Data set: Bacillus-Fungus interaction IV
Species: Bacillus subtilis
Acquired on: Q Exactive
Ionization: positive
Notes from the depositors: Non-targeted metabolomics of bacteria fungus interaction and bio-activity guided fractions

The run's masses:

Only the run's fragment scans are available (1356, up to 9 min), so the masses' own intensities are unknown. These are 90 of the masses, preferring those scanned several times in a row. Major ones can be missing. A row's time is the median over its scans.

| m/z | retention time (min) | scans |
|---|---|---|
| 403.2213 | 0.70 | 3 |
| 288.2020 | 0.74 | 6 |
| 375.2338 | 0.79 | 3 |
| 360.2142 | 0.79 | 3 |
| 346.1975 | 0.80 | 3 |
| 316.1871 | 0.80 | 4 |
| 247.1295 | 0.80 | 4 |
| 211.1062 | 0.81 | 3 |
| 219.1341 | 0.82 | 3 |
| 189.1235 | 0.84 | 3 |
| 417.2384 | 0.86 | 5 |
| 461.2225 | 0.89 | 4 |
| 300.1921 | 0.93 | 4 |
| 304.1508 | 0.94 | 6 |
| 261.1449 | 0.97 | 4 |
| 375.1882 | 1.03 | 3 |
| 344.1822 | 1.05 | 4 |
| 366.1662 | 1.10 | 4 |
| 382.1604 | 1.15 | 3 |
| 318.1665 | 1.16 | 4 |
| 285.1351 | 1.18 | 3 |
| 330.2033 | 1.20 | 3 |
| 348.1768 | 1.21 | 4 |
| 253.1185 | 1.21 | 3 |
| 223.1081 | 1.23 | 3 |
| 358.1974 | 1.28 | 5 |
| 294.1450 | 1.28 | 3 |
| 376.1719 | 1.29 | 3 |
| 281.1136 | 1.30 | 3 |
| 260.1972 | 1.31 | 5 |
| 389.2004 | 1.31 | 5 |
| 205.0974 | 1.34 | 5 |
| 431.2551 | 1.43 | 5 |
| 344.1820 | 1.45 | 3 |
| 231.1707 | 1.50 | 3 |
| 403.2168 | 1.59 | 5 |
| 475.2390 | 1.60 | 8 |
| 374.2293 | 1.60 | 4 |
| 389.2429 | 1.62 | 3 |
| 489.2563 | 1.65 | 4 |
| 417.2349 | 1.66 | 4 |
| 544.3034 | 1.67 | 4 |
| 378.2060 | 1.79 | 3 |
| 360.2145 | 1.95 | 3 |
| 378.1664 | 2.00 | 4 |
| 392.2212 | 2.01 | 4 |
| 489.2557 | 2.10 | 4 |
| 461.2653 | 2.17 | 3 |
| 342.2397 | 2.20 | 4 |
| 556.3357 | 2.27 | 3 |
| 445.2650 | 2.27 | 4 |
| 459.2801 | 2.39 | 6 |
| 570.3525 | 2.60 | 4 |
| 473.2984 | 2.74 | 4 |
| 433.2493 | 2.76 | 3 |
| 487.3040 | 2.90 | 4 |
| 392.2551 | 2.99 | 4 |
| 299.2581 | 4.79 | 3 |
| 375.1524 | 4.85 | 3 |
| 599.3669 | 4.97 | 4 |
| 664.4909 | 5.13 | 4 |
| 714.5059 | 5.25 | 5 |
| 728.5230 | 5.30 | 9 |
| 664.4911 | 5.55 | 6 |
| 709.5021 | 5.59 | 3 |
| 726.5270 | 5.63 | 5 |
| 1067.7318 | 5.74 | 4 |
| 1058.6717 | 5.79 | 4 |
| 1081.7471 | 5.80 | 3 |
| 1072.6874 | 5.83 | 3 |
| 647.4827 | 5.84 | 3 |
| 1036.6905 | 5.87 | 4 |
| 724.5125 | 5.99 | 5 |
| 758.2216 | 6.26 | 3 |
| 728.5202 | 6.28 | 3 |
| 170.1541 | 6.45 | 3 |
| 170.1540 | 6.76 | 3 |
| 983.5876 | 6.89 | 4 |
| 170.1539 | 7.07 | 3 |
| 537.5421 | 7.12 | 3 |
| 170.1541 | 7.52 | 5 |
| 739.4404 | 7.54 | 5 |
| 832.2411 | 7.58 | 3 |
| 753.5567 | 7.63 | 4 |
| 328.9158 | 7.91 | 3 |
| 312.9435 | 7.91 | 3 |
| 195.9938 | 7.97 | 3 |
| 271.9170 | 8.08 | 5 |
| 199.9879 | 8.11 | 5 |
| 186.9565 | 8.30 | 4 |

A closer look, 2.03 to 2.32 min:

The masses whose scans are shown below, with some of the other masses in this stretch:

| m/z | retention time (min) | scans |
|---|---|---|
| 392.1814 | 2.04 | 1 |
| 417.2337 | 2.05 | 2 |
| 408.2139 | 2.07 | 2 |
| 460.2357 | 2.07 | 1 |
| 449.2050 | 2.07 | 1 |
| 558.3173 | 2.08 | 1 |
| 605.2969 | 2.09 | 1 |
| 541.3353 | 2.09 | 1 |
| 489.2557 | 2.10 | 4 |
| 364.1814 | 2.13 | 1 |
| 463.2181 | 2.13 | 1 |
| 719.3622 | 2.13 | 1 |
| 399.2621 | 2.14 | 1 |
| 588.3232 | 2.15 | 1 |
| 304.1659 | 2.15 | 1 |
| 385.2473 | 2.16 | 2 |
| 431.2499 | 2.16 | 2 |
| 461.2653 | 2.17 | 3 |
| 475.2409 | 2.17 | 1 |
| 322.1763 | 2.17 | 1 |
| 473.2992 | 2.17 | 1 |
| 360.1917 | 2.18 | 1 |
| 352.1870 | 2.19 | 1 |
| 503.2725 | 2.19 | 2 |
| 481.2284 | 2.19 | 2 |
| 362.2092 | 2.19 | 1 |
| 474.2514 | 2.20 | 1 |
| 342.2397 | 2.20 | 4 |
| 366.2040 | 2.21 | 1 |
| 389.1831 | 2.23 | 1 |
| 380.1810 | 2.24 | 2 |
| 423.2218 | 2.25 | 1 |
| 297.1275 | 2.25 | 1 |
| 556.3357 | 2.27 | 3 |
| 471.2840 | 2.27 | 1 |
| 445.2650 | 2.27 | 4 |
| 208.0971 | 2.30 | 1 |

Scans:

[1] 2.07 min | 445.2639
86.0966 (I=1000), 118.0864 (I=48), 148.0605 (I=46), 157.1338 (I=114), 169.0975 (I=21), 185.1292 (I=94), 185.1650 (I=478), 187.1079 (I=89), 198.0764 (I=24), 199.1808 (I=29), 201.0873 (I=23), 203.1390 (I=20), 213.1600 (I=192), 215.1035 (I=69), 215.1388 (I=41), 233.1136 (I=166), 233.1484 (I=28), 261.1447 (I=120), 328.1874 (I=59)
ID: C20H37N4O7+; most likely C20H36N4O7 as [M+H]+. No structure assigned. A better scan would help confirm this. Confidence 0.88.
Peak assignments: m/z 328.1874 C15H26N3O5+; m/z 261.1447 C11H21N2O5+; m/z 233.1136 C9H17N2O5+; m/z 215.1388 C10H19N2O3+; m/z 215.1035 C9H15N2O4+; m/z 213.1600 C11H21N2O2+; m/z 187.1079 C8H15N2O3+; m/z 185.1650 C10H21N2O+; m/z 185.1292 C9H17N2O2+; m/z 157.1338 C8H17N2O+; m/z 148.0605 C5H10NO4+; m/z 118.0864 C5H12NO2+; m/z 86.0966 C5H12N+

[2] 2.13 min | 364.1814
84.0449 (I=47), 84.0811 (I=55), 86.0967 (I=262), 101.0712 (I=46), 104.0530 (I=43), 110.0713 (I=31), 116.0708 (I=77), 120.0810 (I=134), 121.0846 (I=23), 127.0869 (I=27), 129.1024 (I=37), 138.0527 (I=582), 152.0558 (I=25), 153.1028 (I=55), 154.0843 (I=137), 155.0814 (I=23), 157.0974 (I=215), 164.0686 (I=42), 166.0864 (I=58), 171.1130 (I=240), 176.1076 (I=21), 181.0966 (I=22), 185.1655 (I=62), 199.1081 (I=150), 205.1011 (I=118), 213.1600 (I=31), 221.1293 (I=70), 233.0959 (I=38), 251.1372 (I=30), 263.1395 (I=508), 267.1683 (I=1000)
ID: Low-mass fragments fit 153.1028 C8H13N2O+, 120.0810 C8H10N+, 116.0708 C5H10NO2+, 86.0967 C5H12N+, 84.0811 C5H10N+. Possible markers: 86.0967 (leucine or isoleucine immonium).

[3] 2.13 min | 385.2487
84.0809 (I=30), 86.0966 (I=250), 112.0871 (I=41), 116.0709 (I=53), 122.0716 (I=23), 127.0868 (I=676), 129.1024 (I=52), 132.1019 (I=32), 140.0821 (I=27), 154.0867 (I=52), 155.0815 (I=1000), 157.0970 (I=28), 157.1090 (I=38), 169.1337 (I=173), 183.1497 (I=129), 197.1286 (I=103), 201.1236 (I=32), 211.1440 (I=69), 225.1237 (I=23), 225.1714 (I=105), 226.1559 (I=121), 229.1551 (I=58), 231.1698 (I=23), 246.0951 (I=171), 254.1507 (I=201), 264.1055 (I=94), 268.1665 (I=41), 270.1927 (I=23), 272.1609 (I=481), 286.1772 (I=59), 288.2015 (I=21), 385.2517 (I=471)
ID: Low-mass fragments fit 154.0867 C8H12NO2+, 116.0709 C5H10NO2+, 86.0966 C5H12N+. Possible markers: 86.0966 (leucine or isoleucine immonium).

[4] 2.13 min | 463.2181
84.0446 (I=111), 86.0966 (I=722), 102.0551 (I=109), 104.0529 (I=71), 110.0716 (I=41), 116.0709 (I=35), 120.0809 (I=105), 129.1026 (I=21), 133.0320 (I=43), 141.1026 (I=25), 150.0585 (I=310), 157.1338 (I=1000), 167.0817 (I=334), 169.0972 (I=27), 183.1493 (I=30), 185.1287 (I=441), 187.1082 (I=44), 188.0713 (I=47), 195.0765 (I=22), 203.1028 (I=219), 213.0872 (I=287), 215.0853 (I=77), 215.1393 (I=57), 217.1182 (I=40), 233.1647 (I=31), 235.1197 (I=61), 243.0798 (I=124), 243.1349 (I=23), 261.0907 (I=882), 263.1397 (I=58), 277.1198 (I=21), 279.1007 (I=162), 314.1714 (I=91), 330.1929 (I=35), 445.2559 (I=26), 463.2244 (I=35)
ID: Low-mass fragments fit 120.0809 C8H10N+, 102.0551 C4H8NO2+, 86.0966 C5H12N+, 84.0446 C4H6NO+. Possible markers: 86.0966 (leucine or isoleucine immonium).

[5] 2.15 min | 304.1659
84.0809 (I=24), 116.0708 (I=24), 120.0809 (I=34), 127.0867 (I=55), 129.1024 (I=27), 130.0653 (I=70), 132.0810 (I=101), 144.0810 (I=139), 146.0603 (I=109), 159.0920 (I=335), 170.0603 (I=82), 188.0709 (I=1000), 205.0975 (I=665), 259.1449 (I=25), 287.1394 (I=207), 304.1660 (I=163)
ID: [M+H]+ of C16H21N3O3; a weak lead is Val-trp, CC(C)C(N)C(=O)NC(Cc1c[nH]c2ccccc12)C(=O)O or something close to it. Confidence 0.63. Likely class: Carboxylic acids and derivatives.
Peak assignments: m/z 304.1660 C16H22N3O3+ (precursor); m/z 287.1394 C16H19N2O3+ (NH3 lost); m/z 205.0975 C11H13N2O2+ (C5H9NO lost); m/z 188.0709 C11H10NO2+; m/z 170.0603 C11H8NO+; m/z 159.0920 C10H11N2+; m/z 146.0603 C9H8NO+; m/z 144.0810 C10H10N+; m/z 132.0810 C9H10N+; m/z 130.0653 C9H8N+; m/z 127.0867 C6H11N2O+

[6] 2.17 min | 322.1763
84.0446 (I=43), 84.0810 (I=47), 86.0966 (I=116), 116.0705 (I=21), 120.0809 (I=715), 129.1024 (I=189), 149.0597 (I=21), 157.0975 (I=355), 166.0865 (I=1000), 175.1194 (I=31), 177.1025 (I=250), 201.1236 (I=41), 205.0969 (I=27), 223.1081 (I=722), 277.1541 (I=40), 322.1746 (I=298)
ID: Likely Val-Gly-Phe, CC(C)C(N)C(=O)NCC(=O)NC(Cc1ccccc1)C(=O)O or a close isomer (C16H23N3O4, [M+H]+). Confidence 0.74. Likely class: Polypeptides.
Peak assignments: m/z 322.1746 C16H24N3O4+ (precursor); m/z 223.1081 C11H15N2O3+ (C5H9NO lost); m/z 201.1236 C9H17N2O3+; m/z 177.1025 C10H13N2O+; m/z 166.0865 C9H12NO2+; m/z 157.0975 C7H13N2O2+; m/z 129.1024 C6H13N2O+; m/z 120.0809 C8H10N+; m/z 86.0966 C5H12N+; m/z 84.0810 C5H10N+; m/z 84.0446 C4H6NO+

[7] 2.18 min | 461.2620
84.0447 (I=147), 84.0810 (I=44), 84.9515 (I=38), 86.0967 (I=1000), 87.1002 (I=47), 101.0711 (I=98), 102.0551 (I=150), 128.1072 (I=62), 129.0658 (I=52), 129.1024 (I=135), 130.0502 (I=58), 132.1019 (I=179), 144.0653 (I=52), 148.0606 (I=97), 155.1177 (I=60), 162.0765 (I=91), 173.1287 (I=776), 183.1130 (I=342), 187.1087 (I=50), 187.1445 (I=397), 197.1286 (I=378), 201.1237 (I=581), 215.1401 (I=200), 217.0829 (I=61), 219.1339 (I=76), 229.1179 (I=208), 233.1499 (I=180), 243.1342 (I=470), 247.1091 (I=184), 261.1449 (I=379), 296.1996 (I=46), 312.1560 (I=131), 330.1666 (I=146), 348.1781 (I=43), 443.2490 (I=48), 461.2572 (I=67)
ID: C20H37N4O8+; most likely C20H36N4O8 as [M+H]+. No structure assigned. A better scan would help confirm this. Confidence 0.79.
Peak assignments: m/z 461.2572 C20H37N4O8+ (precursor); m/z 443.2490 C20H35N4O7+ (H2O lost); m/z 330.1666 C14H24N3O6+; m/z 312.1560 C14H22N3O5+; m/z 261.1449 C11H21N2O5+; m/z 247.1091 C13H15N2O3+; m/z 243.1342 C11H19N2O4+; m/z 233.1499 C10H21N2O4+; m/z 229.1179 C10H17N2O4+; m/z 219.1339 C9H19N2O4+; m/z 217.0829 C8H13N2O5+; m/z 215.1401 C10H19N2O3+; m/z 201.1237 C9H17N2O3+; m/z 197.1286 C10H17N2O2+; m/z 187.1445 C9H19N2O2+; m/z 187.1087 C8H15N2O3+; m/z 183.1130 C9H15N2O2+; m/z 173.1287 C8H17N2O2+; m/z 162.0765 C6H12NO4+; m/z 155.1177 C8H15N2O+; m/z 148.0606 C5H10NO4+; m/z 144.0653 C6H10NO3+; m/z 132.1019 C6H14NO2+; m/z 130.0502 C5H8NO3+; m/z 129.1024 C6H13N2O+; m/z 129.0658 C5H9N2O2+; m/z 128.1072 C7H14NO+; m/z 102.0551 C4H8NO2+; m/z 101.0711 C4H9N2O+; m/z 86.0967 C5H12N+; m/z 84.0810 C5H10N+; m/z 84.0447 C4H6NO+

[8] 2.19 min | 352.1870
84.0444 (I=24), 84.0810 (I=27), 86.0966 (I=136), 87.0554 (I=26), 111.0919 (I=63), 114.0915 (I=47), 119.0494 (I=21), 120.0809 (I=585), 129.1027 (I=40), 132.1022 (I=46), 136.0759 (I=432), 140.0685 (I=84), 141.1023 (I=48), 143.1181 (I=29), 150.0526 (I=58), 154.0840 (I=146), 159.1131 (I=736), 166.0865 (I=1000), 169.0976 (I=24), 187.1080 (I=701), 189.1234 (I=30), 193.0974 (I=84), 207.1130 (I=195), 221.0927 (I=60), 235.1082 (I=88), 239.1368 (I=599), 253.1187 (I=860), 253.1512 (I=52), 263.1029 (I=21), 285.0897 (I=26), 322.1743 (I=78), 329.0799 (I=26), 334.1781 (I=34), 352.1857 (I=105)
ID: [M+H]+ of C17H25N3O5; a weak lead is Val-Ser-Phe, CC(C)C(N)C(=O)NC(CO)C(=O)NC(Cc1ccccc1)C(=O)O or something close to it. Confidence 0.64. Likely class: Polypeptides.
Peak assignments: m/z 352.1857 C17H26N3O5+ (precursor); m/z 253.1187 C12H17N2O4+ (C5H9NO lost); m/z 235.1082 C12H15N2O3+; m/z 221.0927 C11H13N2O3+; m/z 207.1130 C11H15N2O2+; m/z 193.0974 C10H13N2O2+; m/z 187.1080 C8H15N2O3+; m/z 166.0865 C9H12NO2+; m/z 159.1131 C7H15N2O2+; m/z 141.1023 C7H13N2O+; m/z 136.0759 C8H10NO+; m/z 132.1022 C6H14NO2+; m/z 129.1027 C6H13N2O+; m/z 120.0809 C8H10N+; m/z 114.0915 C6H12NO+; m/z 111.0919 C6H11N2+; m/z 86.0966 C5H12N+

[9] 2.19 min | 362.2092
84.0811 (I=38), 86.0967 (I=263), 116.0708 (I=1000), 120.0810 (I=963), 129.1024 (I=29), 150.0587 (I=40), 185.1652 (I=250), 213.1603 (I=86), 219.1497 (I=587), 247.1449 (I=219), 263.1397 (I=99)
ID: [M+H]+ of C19H27N3O4; a weak lead is Phe-Val-Pro, CC(C)C(NC(=O)C(N)Cc1ccccc1)C(=O)N1CCCC1C(=O)O or something close to it. Confidence 0.51. Likely class: Carboxylic acids and derivatives.
Ranked candidates for C19H27N3O4 [M+H]+: Phe-Val-Pro, CC(C)C(NC(=O)C(N)Cc1ccccc1)C(=O)N1CCCC1C(=O)O (9%); Val-Phe-Pro, CC(C)C(N)C(=O)NC(Cc1ccccc1)C(=O)N1CCCC1C(=O)O (7%); none of these (84%)
Peak assignments: m/z 263.1397 C14H19N2O3+ (C5H9NO lost); m/z 247.1449 C14H19N2O2+; m/z 219.1497 C13H19N2O+; m/z 213.1603 C11H21N2O2+; m/z 185.1652 C10H21N2O+; m/z 120.0810 C8H10N+; m/z 116.0708 C5H10NO2+; m/z 86.0967 C5H12N+

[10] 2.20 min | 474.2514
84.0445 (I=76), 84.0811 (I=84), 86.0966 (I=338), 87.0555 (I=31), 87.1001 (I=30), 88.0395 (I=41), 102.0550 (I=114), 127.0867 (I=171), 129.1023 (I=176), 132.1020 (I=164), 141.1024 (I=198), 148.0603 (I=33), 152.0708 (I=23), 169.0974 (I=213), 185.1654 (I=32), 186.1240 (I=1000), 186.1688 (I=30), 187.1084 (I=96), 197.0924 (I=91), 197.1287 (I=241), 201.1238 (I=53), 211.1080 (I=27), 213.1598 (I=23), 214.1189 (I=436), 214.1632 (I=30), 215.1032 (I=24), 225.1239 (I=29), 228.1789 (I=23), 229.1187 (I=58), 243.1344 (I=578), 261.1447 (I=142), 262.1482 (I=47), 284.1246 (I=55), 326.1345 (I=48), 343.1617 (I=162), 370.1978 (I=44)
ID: Low-mass fragments fit 102.0550 C4H8NO2+, 86.0966 C5H12N+, 84.0811 C5H10N+, 84.0445 C4H6NO+. Possible markers: 86.0966 (leucine or isoleucine immonium).

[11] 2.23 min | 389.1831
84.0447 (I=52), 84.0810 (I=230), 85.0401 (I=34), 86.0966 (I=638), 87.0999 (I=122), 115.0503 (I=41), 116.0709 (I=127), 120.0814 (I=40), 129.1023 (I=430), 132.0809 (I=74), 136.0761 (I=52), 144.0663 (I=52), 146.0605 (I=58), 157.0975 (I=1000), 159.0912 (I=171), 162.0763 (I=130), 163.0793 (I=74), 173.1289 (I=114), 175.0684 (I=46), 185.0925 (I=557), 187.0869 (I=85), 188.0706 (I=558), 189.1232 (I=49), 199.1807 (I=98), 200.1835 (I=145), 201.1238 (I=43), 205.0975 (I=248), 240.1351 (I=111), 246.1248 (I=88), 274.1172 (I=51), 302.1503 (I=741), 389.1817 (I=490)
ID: [M+H]+ of C19H24N4O5; a weak lead is NC(CO)C(=O)N1CCCC1C(=O)NC(Cc1c[nH]c2ccccc12)C(=O)O or something close to it. Confidence 0.52.
Ranked candidates for C19H24N4O5 [M+H]+: NC(CO)C(=O)N1CCCC1C(=O)NC(Cc1c[nH]c2ccccc12)C(=O)O (38%); none of these (62%)
Peak assignments: m/z 389.1817 C19H25N4O5+ (precursor); m/z 302.1503 C16H20N3O3+ (C3H5NO2 lost); m/z 246.1248 C13H16N3O2+; m/z 240.1351 C11H18N3O3+; m/z 205.0975 C11H13N2O2+; m/z 201.1238 C9H17N2O3+; m/z 189.1232 C8H17N2O3+; m/z 188.0706 C11H10NO2+; m/z 187.0869 C11H11N2O+; m/z 185.0925 C8H13N2O3+; m/z 173.1289 C8H17N2O2+; m/z 162.0763 C6H12NO4+; m/z 159.0912 C10H11N2+; m/z 157.0975 C7H13N2O2+; m/z 146.0605 C9H8NO+; m/z 144.0663 C6H10NO3+; m/z 136.0761 C8H10NO+; m/z 132.0809 C9H10N+; m/z 129.1023 C6H13N2O+; m/z 116.0709 C5H10NO2+; m/z 115.0503 C4H7N2O2+; m/z 86.0966 C5H12N+; m/z 84.0810 C5H10N+; m/z 84.0447 C4H6NO+

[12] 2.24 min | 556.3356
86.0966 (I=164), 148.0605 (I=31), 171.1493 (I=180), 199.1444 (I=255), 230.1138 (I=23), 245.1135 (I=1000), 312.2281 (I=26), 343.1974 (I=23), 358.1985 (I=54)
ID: C26H46N5O8+; most likely C26H45N5O8 as [M+H]+. No structure assigned. Confidence 0.79. Likely class: Polypeptides.
Peak assignments: m/z 358.1985 C16H28N3O6+; m/z 245.1135 C10H17N2O5+; m/z 199.1444 C10H19N2O2+; m/z 171.1493 C9H19N2O+; m/z 86.0966 C5H12N+

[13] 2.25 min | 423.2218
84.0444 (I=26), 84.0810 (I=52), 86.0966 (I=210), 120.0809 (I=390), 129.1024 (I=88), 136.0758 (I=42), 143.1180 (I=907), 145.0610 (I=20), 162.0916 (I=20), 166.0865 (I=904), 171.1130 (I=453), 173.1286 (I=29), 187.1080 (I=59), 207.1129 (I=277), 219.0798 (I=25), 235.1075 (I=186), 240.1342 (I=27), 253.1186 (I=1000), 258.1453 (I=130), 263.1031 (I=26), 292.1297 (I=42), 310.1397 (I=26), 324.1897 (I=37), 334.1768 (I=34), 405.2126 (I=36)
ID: Low-mass fragments fit 120.0809 C8H10N+, 86.0966 C5H12N+, 84.0810 C5H10N+. Possible markers: 120.0809 (phenylalanine immonium), 86.0966 (leucine or isoleucine immonium).

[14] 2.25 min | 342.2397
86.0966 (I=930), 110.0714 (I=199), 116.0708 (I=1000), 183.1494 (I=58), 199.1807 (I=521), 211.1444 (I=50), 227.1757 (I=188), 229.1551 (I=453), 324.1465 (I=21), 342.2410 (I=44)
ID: [M+H]+ of C17H31N3O4; a weak lead is Ile-Ile-Pro, CCC(C)C(N)C(=O)NC(C(=O)N1CCCC1C(=O)O)C(C)CC or something close to it. Confidence 0.52.
Ranked candidates for C17H31N3O4 [M+H]+: Ile-Ile-Pro, CCC(C)C(N)C(=O)NC(C(=O)N1CCCC1C(=O)O)C(C)CC (25%); Ile-Leu-Pro, CCC(C)C(N)C(=O)NC(CC(C)C)C(=O)N1CCCC1C(=O)O (8%); Leu-Ile-Pro, CCC(C)C(NC(=O)C(N)CC(C)C)C(=O)N1CCCC1C(=O)O (5%); Leu-Leu-Pro, CC(C)CC(N)C(=O)NC(CC(C)C)C(=O)N1CCCC1C(=O)O (5%); none of these (57%)
Peak assignments: m/z 342.2410 C17H32N3O4+ (precursor); m/z 229.1551 C11H21N2O3+; m/z 227.1757 C12H23N2O2+; m/z 211.1444 C11H19N2O2+; m/z 199.1807 C11H23N2O+; m/z 183.1494 C10H19N2O+; m/z 116.0708 C5H10NO2+; m/z 110.0714 C5H8N3+; m/z 86.0966 C5H12N+

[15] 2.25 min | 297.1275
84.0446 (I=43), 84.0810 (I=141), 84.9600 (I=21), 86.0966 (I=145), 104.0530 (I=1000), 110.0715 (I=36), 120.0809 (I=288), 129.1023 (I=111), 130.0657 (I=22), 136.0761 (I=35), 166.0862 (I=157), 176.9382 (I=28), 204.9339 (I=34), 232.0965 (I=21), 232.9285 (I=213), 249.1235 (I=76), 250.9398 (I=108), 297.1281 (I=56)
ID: [M+H]+ of C14H20N2O3S; a weak lead is H-Met-Phe-OH, CSCCC(N)C(=O)NC(Cc1ccccc1)C(=O)O or something close to it. Confidence 0.67. Likely class: Carboxylic acids and derivatives.
Peak assignments: m/z 297.1281 C14H21N2O3S+ (precursor); m/z 249.1235 C13H17N2O3+ (CH4S lost); m/z 166.0862 C9H12NO2+; m/z 129.1023 C6H13N2O+; m/z 120.0809 C8H10N+; m/z 104.0530 C4H10NS+; m/z 86.0966 C5H12N+; m/z 84.0810 C5H10N+; m/z 84.0446 C4H6NO+

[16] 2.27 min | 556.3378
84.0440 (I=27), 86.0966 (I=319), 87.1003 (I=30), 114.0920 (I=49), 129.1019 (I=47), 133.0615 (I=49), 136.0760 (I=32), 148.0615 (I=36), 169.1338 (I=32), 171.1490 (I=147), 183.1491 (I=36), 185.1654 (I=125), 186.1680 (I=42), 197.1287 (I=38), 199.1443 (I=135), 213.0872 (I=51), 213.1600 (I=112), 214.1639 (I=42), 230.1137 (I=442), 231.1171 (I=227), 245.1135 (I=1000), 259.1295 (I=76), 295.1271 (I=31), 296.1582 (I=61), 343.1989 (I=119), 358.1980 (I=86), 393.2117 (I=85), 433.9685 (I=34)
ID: C26H46N5O8+; most likely C26H45N5O8 as [M+H]+. No structure assigned. A better scan would help confirm this. Confidence 0.78.
Peak assignments: m/z 393.2117 C19H29N4O5+; m/z 358.1980 C16H28N3O6+; m/z 343.1989 C15H27N4O5+; m/z 259.1295 C11H19N2O5+; m/z 245.1135 C10H17N2O5+; m/z 231.1171 C18H15+; m/z 230.1137 C9H16N3O4+; m/z 213.1600 C11H21N2O2+; m/z 213.0872 C9H13N2O4+; m/z 199.1443 C10H19N2O2+; m/z 185.1654 C10H21N2O+; m/z 171.1490 C9H19N2O+; m/z 133.0615 C4H9N2O3+; m/z 129.1019 C6H13N2O+; m/z 114.0920 C6H12NO+; m/z 86.0966 C5H12N+

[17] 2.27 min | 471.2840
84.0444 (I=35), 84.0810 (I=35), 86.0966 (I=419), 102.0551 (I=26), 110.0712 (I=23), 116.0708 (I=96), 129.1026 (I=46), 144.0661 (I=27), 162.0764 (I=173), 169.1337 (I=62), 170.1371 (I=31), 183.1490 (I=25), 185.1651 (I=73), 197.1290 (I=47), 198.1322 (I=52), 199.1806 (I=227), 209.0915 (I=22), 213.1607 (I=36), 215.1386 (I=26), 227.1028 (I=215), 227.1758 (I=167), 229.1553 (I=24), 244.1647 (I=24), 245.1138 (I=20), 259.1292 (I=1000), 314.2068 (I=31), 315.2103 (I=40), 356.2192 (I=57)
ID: Best ion formula, uncertain: C22H39N4O7+. Confidence 0.58.
Peak assignments: m/z 356.2192 C17H30N3O5+; m/z 259.1292 C11H19N2O5+; m/z 227.1758 C12H23N2O2+; m/z 227.1028 C10H15N2O4+; m/z 199.1806 C11H23N2O+; m/z 197.1290 C10H17N2O2+; m/z 185.1651 C10H21N2O+; m/z 169.1337 C9H17N2O+; m/z 162.0764 C6H12NO4+; m/z 129.1026 C6H13N2O+; m/z 116.0708 C5H10NO2+; m/z 86.0966 C5H12N+

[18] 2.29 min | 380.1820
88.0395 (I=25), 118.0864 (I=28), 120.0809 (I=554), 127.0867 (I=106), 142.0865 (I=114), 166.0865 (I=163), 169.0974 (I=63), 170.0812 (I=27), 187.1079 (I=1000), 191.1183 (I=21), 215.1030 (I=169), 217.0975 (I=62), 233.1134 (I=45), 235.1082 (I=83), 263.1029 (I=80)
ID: Likely Asp-Val-Phe, CC(C)C(NC(=O)C(N)CC(=O)O)C(=O)NC(Cc1ccccc1)C(=O)O or a close isomer (C18H25N3O6, [M+H]+). Confidence 0.72.
Peak assignments: m/z 263.1029 C13H15N2O4+; m/z 235.1082 C12H15N2O3+; m/z 233.1134 C9H17N2O5+; m/z 217.0975 C12H13N2O2+; m/z 215.1030 C9H15N2O4+; m/z 187.1079 C8H15N2O3+; m/z 169.0974 C8H13N2O2+; m/z 166.0865 C9H12NO2+; m/z 142.0865 C7H12NO2+; m/z 127.0867 C6H11N2O+; m/z 120.0809 C8H10N+

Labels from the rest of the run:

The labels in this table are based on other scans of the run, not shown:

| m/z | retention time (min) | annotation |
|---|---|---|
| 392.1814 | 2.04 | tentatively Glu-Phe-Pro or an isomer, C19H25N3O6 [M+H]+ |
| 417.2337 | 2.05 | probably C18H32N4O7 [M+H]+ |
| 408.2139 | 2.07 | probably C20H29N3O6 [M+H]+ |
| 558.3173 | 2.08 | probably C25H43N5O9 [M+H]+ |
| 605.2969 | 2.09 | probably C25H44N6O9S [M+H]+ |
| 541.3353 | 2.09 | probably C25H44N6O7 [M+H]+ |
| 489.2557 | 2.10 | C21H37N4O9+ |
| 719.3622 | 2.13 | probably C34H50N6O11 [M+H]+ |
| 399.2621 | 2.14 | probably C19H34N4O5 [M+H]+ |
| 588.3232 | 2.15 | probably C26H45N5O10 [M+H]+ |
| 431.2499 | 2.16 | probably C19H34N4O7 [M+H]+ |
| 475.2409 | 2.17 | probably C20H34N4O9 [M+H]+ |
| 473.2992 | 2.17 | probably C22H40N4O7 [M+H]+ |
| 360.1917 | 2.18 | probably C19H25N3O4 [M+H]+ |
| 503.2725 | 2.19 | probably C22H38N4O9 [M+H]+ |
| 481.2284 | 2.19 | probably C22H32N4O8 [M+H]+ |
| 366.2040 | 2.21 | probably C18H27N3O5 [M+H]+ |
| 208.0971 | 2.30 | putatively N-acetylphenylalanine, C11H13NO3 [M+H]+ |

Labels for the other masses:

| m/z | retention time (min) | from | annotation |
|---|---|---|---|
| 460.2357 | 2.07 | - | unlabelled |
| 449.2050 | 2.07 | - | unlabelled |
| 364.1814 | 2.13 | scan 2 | unlabelled |
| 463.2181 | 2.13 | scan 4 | unlabelled |
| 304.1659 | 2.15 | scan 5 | tentatively Val-trp or an isomer, C16H21N3O3 [M+H]+ |
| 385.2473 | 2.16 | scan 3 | unlabelled |
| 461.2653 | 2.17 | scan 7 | probably C20H36N4O8 [M+H]+ |
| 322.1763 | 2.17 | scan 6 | likely Val-Gly-Phe or an isomer, C16H23N3O4 [M+H]+ |
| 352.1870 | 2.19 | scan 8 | tentatively Val-Ser-Phe or an isomer, C17H25N3O5 [M+H]+ |
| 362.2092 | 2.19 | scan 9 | tentatively Phe-Val-Pro or an isomer, C19H27N3O4 [M+H]+ |
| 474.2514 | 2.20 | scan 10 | unlabelled |
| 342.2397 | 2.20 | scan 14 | tentatively Ile-Ile-Pro or an isomer, C17H31N3O4 [M+H]+ |
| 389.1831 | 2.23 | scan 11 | tentatively NC(CO)C(=O)N1CCCC1C(=O)NC(Cc1c[nH]c2ccccc12)C(=O)O or an isomer, C19H24N4O5 [M+H]+ |
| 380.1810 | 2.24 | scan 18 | likely Asp-Val-Phe or an isomer, C18H25N3O6 [M+H]+ |
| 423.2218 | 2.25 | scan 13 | unlabelled |
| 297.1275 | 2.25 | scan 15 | tentatively H-Met-Phe-OH or an isomer, C14H20N2O3S [M+H]+ |
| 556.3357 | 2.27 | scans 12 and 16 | probably C26H45N5O8 [M+H]+ |
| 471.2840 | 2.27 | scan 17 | tentatively C22H39N4O7+ |
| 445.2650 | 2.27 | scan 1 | probably C20H36N4O7 [M+H]+ |